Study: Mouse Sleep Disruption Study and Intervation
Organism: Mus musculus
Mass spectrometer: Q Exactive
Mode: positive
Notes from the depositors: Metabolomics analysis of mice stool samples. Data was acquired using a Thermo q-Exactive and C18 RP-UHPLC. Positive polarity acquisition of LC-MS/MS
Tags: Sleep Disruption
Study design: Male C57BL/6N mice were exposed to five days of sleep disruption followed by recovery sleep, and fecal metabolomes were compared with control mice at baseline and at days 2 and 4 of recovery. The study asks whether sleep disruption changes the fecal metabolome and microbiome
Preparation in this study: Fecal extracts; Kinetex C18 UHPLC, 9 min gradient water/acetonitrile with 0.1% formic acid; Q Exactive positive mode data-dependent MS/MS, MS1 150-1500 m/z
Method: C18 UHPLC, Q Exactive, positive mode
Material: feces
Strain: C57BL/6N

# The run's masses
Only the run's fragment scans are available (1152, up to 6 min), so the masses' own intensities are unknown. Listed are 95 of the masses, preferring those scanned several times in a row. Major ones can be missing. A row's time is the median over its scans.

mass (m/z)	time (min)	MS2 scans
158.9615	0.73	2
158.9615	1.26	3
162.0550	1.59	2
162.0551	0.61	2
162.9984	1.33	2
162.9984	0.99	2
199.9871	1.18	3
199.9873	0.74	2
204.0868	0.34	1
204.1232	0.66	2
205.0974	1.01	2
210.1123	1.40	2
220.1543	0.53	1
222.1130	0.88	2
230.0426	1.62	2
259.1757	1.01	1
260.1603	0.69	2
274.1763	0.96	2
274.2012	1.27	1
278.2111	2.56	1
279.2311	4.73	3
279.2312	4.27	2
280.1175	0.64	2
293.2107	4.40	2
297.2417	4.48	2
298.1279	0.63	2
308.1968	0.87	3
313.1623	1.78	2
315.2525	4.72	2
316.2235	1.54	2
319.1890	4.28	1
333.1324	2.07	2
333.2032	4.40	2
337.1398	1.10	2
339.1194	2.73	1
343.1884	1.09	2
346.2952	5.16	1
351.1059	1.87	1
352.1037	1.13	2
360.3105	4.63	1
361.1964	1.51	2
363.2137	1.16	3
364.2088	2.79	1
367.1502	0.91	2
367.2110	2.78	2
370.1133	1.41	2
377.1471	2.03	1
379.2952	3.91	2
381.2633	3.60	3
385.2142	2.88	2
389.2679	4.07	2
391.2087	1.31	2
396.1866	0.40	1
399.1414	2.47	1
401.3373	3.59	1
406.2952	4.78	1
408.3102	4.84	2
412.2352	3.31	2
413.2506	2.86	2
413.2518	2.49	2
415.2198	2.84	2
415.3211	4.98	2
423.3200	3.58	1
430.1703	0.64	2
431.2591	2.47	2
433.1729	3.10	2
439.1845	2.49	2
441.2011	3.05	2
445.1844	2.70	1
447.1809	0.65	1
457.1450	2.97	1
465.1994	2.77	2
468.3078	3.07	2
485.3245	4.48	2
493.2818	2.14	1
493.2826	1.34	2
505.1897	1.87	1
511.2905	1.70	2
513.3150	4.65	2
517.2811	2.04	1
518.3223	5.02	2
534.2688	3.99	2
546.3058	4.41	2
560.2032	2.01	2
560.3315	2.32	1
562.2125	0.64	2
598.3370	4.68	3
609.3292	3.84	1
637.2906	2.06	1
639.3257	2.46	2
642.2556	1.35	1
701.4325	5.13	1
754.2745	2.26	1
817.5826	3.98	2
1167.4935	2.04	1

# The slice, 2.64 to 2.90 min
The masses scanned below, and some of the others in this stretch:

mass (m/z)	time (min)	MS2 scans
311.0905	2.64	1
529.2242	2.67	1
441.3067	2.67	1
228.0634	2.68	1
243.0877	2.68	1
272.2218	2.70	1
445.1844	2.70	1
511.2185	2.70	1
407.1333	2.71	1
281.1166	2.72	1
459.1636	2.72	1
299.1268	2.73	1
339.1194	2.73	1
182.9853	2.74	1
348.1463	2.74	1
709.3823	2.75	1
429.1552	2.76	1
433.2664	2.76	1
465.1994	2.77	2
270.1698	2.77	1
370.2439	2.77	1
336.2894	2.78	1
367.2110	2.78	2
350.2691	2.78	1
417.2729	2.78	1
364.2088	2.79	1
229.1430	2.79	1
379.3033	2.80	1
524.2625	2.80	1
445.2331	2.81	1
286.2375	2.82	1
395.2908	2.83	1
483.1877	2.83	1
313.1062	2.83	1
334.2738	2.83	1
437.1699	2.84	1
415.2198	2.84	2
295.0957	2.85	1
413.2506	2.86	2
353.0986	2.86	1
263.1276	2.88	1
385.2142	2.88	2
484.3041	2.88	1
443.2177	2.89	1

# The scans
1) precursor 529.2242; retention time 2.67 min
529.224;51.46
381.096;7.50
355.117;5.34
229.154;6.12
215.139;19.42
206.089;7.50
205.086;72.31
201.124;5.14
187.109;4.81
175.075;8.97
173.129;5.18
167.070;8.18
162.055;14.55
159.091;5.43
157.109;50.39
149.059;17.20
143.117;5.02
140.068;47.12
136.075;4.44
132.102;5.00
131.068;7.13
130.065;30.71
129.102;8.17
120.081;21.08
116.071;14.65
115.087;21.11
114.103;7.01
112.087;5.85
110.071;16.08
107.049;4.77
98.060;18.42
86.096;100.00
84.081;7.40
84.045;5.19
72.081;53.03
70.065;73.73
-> Tentative composition C21H33N6O10+. This spectrum alone may not be enough to confirm it.
Annotated peaks:
- m/z 70.065 C4H8N+
- m/z 72.081 C4H10N+
- m/z 84.045 C4H6NO+
- m/z 84.081 C5H10N+
- m/z 86.096 C5H12N+
- m/z 98.060 C5H8NO+
- m/z 107.049 C7H7O+
- m/z 110.071 C5H8N3+
- m/z 112.087 C5H10N3+
- m/z 114.103 C5H12N3+
- m/z 115.087 C5H11N2O+
- m/z 116.071 C5H10NO2+
- m/z 120.081 C8H10N+
- m/z 129.102 C6H13N2O+
- m/z 130.065 C9H8N+
- m/z 132.102 C6H14NO2+
- m/z 136.075 C8H10NO+
- m/z 143.117 C7H15N2O+
- m/z 149.059 C9H9O2+
- m/z 157.109 C6H13N4O+
- m/z 159.091 C10H11N2+
- m/z 162.055 C9H8NO2+
- m/z 167.070 C9H11O3+
- m/z 173.129 C8H17N2O2+
- m/z 175.075 C11H11O2+
- m/z 187.109 C8H15N2O3+
- m/z 201.124 C9H17N2O3+
- m/z 205.086 C12H13O3+
- m/z 215.139 C10H19N2O3+
- m/z 229.154 C11H21N2O3+
- m/z 529.224 precursor
Candidates for C21H32N6O10 [M+H]+, with the chance of each:
- CC(=O)NC(C)C(=O)NC(CC(=O)O)C(=O)N1CCCC1C(=O)NCC(=O)NC(CCC(N)=O)C(=O)O (in silico), p=12%
- something else, p=88%

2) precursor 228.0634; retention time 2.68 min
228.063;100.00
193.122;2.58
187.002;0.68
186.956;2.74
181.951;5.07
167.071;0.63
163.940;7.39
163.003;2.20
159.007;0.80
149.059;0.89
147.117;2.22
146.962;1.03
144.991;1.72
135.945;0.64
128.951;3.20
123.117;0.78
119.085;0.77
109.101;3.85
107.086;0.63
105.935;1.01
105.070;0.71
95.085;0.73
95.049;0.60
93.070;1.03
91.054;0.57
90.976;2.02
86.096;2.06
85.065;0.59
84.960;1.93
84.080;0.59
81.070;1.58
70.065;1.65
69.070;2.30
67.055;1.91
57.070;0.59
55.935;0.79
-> Likely iron adduct ion: FeC4H18N3O4+.

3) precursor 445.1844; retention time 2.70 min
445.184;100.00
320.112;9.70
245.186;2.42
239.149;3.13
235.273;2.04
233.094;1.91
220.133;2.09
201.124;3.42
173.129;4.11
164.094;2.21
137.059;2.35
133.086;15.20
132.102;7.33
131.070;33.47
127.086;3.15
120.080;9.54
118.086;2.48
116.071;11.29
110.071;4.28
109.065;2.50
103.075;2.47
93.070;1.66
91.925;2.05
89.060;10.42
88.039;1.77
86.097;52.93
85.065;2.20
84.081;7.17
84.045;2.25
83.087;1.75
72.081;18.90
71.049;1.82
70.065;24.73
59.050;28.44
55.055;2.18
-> By mass alone: 120.080 C8H10N+, 116.071 C5H10NO2+, 89.060 C4H9O2+, 86.097 C5H12N+, 84.081 C5H10N+, 72.081 C4H10N+, 70.065 C4H8N+, 59.050 C3H7O+.

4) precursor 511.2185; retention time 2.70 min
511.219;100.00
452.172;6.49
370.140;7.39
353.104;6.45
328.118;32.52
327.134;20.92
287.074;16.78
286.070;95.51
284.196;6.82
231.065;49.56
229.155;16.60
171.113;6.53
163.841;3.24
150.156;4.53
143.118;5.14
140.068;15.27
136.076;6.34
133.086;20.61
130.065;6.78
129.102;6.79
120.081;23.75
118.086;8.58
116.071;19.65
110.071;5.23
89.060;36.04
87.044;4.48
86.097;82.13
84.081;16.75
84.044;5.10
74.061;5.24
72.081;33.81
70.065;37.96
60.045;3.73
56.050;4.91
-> By mass alone: 130.065 C9H8N+, 120.081 C8H10N+, 118.086 C5H12NO2+, 116.071 C5H10NO2+, 89.060 C4H9O2+, 86.097 C5H12N+, 84.081 C5H10N+, 84.044 C4H6NO+, 74.061 C3H8NO+, 72.081 C4H10N+, 70.065 C4H8N+, 56.050 C3H6N+.

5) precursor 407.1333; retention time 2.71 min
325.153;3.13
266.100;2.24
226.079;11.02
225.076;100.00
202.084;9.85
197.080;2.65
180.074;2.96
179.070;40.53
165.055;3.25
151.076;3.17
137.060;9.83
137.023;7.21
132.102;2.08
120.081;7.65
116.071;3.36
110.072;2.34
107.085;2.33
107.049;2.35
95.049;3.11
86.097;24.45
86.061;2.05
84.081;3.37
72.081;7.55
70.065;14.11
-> By mass alone: 120.081 C8H10N+, 86.097 C5H12N+, 72.081 C4H10N+, 70.065 C4H8N+.

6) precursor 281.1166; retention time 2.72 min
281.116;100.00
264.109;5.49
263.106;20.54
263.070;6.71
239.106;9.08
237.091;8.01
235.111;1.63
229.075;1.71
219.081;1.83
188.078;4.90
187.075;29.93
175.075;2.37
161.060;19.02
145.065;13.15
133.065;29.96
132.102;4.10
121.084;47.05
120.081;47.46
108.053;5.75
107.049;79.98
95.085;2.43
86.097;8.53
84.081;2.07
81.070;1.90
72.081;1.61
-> Neutral losses: H2O to 263.106, C2H2O to 239.106. By mass alone: 120.081 C8H10N+, 86.097 C5H12N+.

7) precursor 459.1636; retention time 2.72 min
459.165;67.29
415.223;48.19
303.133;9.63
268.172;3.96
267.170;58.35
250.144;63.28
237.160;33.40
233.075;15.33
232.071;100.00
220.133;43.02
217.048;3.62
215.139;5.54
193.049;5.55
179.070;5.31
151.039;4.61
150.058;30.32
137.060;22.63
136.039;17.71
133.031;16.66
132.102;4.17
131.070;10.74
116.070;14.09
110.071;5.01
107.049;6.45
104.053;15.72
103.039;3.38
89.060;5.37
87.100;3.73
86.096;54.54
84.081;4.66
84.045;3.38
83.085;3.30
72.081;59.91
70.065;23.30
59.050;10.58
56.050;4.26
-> By mass alone: 116.070 C5H10NO2+, 89.060 C4H9O2+, 86.096 C5H12N+, 72.081 C4H10N+, 70.065 C4H8N+, 59.050 C3H7O+.

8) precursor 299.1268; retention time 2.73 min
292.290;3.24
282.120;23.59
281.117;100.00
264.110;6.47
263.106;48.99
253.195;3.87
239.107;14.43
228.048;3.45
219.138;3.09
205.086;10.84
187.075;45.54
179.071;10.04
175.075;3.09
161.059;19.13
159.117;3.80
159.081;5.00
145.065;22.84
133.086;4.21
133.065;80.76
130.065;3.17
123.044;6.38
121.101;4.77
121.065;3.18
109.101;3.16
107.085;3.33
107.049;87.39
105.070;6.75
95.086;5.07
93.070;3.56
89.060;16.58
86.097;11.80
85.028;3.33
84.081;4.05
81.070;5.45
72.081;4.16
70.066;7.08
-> Tentative formulas, best first: C13H20ClN4O2+ 0.12. Neutral losses: H2O to 281.117, 2 H2O to 263.106, C2H4O2 to 239.107. By mass alone: 105.070 C8H9+, 95.086 C7H11+, 89.060 C4H9O2+, 86.097 C5H12N+, 81.070 C6H9+, 70.066 C4H8N+.

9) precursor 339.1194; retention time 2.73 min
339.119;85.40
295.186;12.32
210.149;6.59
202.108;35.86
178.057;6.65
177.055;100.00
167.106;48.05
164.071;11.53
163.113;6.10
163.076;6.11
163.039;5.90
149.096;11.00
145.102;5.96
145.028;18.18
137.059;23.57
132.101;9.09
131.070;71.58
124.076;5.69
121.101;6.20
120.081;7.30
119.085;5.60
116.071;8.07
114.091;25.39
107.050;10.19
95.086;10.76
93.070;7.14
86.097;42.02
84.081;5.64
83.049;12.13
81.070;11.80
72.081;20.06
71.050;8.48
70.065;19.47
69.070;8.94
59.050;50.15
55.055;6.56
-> Tentative formulas, best first: C15H19N2O7+ 0.11. By mass alone: 163.113 C11H15O+, 145.102 C11H13+, 121.101 C9H13+, 120.081 C8H10N+, 119.085 C9H11+, 116.071 C5H10NO2+, 95.086 C7H11+, 93.070 C7H9+, 86.097 C5H12N+, 84.081 C5H10N+, 81.070 C6H9+, 72.081 C4H10N+, 70.065 C4H8N+, 69.070 C5H9+, 59.050 C3H7O+, 55.055 C4H7+.

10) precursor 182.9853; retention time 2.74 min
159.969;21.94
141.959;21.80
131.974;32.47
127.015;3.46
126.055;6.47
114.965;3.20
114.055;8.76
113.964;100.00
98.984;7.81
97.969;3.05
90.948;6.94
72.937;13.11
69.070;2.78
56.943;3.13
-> Likely inorganic or metal-containing ion.

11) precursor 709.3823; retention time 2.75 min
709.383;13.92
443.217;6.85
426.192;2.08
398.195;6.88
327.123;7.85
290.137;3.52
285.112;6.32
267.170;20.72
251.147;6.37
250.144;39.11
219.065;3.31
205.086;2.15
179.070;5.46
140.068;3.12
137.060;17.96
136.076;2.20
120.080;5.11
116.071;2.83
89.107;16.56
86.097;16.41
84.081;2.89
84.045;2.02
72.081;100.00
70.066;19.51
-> By mass alone: 120.080 C8H10N+, 89.107 C4H13N2+, 86.097 C5H12N+, 72.081 C4H10N+, 70.066 C4H8N+.

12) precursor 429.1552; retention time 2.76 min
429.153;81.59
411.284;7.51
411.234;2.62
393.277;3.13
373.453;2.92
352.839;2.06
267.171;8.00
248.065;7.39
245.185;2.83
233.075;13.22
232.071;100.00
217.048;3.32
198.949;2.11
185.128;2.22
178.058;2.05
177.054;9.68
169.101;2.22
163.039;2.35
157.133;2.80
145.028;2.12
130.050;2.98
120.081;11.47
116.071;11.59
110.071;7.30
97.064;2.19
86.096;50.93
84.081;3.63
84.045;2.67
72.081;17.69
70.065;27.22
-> By mass alone: 120.081 C8H10N+, 116.071 C5H10NO2+, 86.096 C5H12N+, 72.081 C4H10N+, 70.065 C4H8N+.

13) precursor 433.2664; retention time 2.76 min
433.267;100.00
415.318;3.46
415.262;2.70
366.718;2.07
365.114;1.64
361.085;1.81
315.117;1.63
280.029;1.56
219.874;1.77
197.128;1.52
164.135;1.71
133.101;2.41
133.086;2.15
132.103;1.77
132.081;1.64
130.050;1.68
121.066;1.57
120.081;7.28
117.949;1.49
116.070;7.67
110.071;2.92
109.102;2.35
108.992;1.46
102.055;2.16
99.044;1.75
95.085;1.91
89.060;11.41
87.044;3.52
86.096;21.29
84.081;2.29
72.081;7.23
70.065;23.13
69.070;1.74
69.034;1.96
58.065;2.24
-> Tentative composition C24H37N2O5+. This scan alone may not settle the call.
Annotated peaks:
- m/z 58.065 C3H8N+
- m/z 69.034 C4H5O+
- m/z 69.070 C5H9+
- m/z 70.065 C4H8N+
- m/z 72.081 C4H10N+
- m/z 84.081 C5H10N+
- m/z 86.096 C5H12N+
- m/z 87.044 C4H7O2+
- m/z 95.085 C7H11+
- m/z 99.044 C5H7O2+
- m/z 102.055 C4H8NO2+
- m/z 109.102 C8H13+
- m/z 116.070 C5H10NO2+
- m/z 120.081 C8H10N+
- m/z 121.066 C8H9O+
- m/z 130.050 C5H8NO3+
- m/z 132.081 C9H10N+
- m/z 132.103 C6H14NO2+
- m/z 133.101 C10H13+
- m/z 197.128 C10H17N2O2+
- m/z 415.262 C24H35N2O4+
- m/z 433.267 precursor

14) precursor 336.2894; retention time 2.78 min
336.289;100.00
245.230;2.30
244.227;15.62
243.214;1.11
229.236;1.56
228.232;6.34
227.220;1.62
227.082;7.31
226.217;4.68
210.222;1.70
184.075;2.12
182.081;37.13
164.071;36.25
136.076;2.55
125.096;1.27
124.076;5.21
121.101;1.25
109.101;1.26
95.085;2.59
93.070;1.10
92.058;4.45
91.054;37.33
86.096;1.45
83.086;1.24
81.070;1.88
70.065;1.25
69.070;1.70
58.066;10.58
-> Ion formula C21H38NO2+; adduct and structure open.

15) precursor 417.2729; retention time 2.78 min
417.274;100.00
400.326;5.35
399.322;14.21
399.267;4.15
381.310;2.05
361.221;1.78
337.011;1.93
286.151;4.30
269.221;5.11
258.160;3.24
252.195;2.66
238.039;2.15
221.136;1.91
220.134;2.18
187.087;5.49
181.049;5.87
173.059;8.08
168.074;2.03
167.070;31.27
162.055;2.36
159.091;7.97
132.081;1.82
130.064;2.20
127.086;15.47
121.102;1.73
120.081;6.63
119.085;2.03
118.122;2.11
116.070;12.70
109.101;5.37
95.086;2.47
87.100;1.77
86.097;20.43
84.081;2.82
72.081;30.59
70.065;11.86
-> Tentative composition C22H38N2NaO4+. Another ion of the same compound would help confirm this.
Annotated peaks:
- m/z 70.065 C4H8N+
- m/z 72.081 C4H10N+
- m/z 84.081 C5H10N+
- m/z 86.097 C5H12N+
- m/z 95.086 C7H11+
- m/z 109.101 C8H13+
- m/z 116.070 C5H10NO2+
- m/z 118.122 C6H16NO+
- m/z 119.085 C9H11+
- m/z 120.081 C8H10N+
- m/z 121.102 C9H13+
- m/z 127.086 C6H11N2O+
- m/z 130.064 C9H8N+
- m/z 132.081 C9H10N+
- m/z 159.091 C10H11N2+
- m/z 162.055 C9H8NO2+
- m/z 167.070 C9H11O3+
- m/z 173.059 C11H9O2+
- m/z 181.049 C9H9O4+
- m/z 187.087 C11H11N2O+
- m/z 220.134 C13H18NO2+
- m/z 417.274 precursor

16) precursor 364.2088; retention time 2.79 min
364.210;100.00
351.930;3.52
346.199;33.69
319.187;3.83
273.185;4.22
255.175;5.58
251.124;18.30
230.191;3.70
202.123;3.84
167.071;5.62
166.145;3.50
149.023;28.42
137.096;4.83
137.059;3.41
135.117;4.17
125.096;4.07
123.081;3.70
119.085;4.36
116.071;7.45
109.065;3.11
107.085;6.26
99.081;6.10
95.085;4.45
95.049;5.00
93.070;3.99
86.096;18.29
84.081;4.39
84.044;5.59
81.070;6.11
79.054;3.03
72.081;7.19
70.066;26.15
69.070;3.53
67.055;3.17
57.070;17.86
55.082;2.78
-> Tentative composition C20H30NO5+. This scan alone may not settle the call.
Annotated peaks:
- m/z 57.070 C4H9+
- m/z 67.055 C5H7+
- m/z 69.070 C5H9+
- m/z 70.066 C4H8N+
- m/z 72.081 C4H10N+
- m/z 79.054 C6H7+
- m/z 81.070 C6H9+
- m/z 84.044 C4H6NO+
- m/z 84.081 C5H10N+
- m/z 86.096 C5H12N+
- m/z 93.070 C7H9+
- m/z 95.049 C6H7O+
- m/z 95.085 C7H11+
- m/z 99.081 C6H11O+
- m/z 107.085 C8H11+
- m/z 109.065 C7H9O+
- m/z 116.071 C5H10NO2+
- m/z 119.085 C9H11+
- m/z 123.081 C8H11O+
- m/z 125.096 C8H13O+
- m/z 135.117 C10H15+
- m/z 137.059 C8H9O2+
- m/z 137.096 C9H13O+
- m/z 149.023 C8H5O3+
- m/z 167.071 C9H11O3+
- m/z 202.123 C13H16NO+
- m/z 230.191 C16H24N+
- m/z 255.175 C18H23O+
- m/z 273.185 C18H25O2+
- m/z 346.199 C20H28NO4+
- m/z 364.210 precursor

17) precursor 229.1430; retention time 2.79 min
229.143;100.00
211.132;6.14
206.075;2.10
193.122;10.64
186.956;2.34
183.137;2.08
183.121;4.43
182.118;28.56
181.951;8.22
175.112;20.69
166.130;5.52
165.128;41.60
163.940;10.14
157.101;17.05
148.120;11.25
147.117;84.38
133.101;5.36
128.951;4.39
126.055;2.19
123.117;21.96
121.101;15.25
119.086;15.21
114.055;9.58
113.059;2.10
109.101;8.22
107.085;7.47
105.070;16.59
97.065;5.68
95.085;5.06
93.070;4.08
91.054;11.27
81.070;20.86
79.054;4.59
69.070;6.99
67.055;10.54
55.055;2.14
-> Probably FA 12:2;O2, C12H20O4, as [M+H]+.
Annotated peaks:
- m/z 67.055 C5H7+
- m/z 69.070 C5H9+
- m/z 79.054 C6H7+
- m/z 81.070 C6H9+
- m/z 91.054 C7H7+
- m/z 93.070 C7H9+
- m/z 95.085 C7H11+
- m/z 97.065 C6H9O+
- m/z 105.070 C8H9+
- m/z 107.085 C8H11+
- m/z 109.101 C8H13+
- m/z 119.086 C9H11+
- m/z 121.101 C9H13+
- m/z 123.117 C9H15+
- m/z 133.101 C10H13+
- m/z 147.117 C11H15+
- m/z 157.101 C12H13+
- m/z 165.128 C11H17O+
- m/z 175.112 C12H15O+
- m/z 193.122 C12H17O2+
- m/z 211.132 C12H19O3+
- m/z 229.143 precursor

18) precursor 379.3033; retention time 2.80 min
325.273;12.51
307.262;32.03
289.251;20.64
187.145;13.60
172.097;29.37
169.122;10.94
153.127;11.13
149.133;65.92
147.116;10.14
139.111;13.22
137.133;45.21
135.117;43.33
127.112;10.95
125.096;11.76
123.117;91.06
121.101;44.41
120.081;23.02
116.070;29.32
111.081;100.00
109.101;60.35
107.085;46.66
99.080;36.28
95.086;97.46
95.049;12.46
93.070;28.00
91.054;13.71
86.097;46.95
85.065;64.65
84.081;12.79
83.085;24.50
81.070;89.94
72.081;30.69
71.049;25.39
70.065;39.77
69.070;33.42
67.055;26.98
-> Neutral losses: 3 H2O to 325.273. By mass alone: 149.133 C11H17+, 137.133 C10H17+, 135.117 C10H15+, 123.117 C9H15+, 121.101 C9H13+, 120.081 C8H10N+, 116.070 C5H10NO2+, 109.101 C8H13+, 107.085 C8H11+, 95.086 C7H11+, 93.070 C7H9+, 91.054 C7H7+, 86.097 C5H12N+, 84.081 C5H10N+, 83.085 C6H11+, 81.070 C6H9+, 72.081 C4H10N+, 70.065 C4H8N+, 69.070 C5H9+, 67.055 C5H7+.

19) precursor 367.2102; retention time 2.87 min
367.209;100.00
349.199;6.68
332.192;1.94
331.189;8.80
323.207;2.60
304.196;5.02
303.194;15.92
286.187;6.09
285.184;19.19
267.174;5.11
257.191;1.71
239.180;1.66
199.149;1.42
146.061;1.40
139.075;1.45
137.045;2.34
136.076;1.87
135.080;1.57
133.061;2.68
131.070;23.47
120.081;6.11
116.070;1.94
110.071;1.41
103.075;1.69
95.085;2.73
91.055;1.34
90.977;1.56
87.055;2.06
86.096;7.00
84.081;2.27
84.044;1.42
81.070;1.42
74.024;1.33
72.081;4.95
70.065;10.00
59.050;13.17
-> Neutral losses: H2O to 349.199, 2 H2O to 331.189, CH2O2 + H2O to 303.194. By mass alone: 120.081 C8H10N+, 116.070 C5H10NO2+, 95.085 C7H11+, 91.055 C7H7+, 87.055 C3H7N2O+, 86.096 C5H12N+, 84.081 C5H10N+, 84.044 C4H6NO+, 81.070 C6H9+, 74.024 C2H4NO2+, 72.081 C4H10N+, 70.065 C4H8N+, 59.050 C3H7O+.

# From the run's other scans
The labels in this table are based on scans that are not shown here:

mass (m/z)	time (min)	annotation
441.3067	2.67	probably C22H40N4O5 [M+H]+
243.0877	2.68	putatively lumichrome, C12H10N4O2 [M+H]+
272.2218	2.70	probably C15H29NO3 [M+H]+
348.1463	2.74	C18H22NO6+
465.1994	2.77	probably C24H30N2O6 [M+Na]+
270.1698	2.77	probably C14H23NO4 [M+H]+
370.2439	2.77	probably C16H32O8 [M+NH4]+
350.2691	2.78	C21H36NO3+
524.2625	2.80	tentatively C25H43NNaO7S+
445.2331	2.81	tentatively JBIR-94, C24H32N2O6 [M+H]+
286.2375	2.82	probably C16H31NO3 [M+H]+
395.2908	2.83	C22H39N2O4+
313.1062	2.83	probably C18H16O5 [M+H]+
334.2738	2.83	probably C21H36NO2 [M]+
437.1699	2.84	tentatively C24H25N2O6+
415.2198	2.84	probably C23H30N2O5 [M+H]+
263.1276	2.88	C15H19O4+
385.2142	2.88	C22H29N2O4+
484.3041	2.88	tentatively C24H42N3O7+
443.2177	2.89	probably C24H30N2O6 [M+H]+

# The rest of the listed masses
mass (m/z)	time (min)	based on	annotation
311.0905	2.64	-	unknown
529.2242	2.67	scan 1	tentatively C21H33N6O10+
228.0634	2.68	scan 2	probably an iron adduct ion
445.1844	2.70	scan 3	unknown
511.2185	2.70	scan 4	unknown
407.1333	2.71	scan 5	unknown
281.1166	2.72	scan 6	unknown
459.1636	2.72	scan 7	unknown
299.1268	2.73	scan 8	unknown
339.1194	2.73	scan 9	unknown
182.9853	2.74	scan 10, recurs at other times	probably an inorganic or metal-containing ion (perhaps background, or a peak's tail)
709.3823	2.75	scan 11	unknown
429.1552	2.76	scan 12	unknown
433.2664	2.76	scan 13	tentatively C24H37N2O5+
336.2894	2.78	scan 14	probably C21H38NO2+
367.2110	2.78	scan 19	unknown
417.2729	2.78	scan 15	tentatively C22H38N2NaO4+
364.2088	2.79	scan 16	tentatively C20H30NO5+
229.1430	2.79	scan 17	likely FA 12:2;O2, C12H20O4 [M+H]+
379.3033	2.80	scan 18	unknown
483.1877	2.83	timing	probably [M+K]+ of the molecule that gives 445.2331 (tentatively JBIR-94)
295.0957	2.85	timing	probably [M+H-H2O]+ of the molecule that gives 313.1062 (C18H16O5)
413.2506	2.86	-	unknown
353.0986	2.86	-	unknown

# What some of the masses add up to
- At 2.81 min, 2 masses probably come from one molecule, tentatively JBIR-94 (C24H32N2O6): 445.2331 [M+H]+ and 483.1877 [M+K]+.
- At 2.83 min, 2 masses probably come from one molecule, C18H16O5: 313.1062 [M+H]+ and 295.0957 [M+H-H2O]+.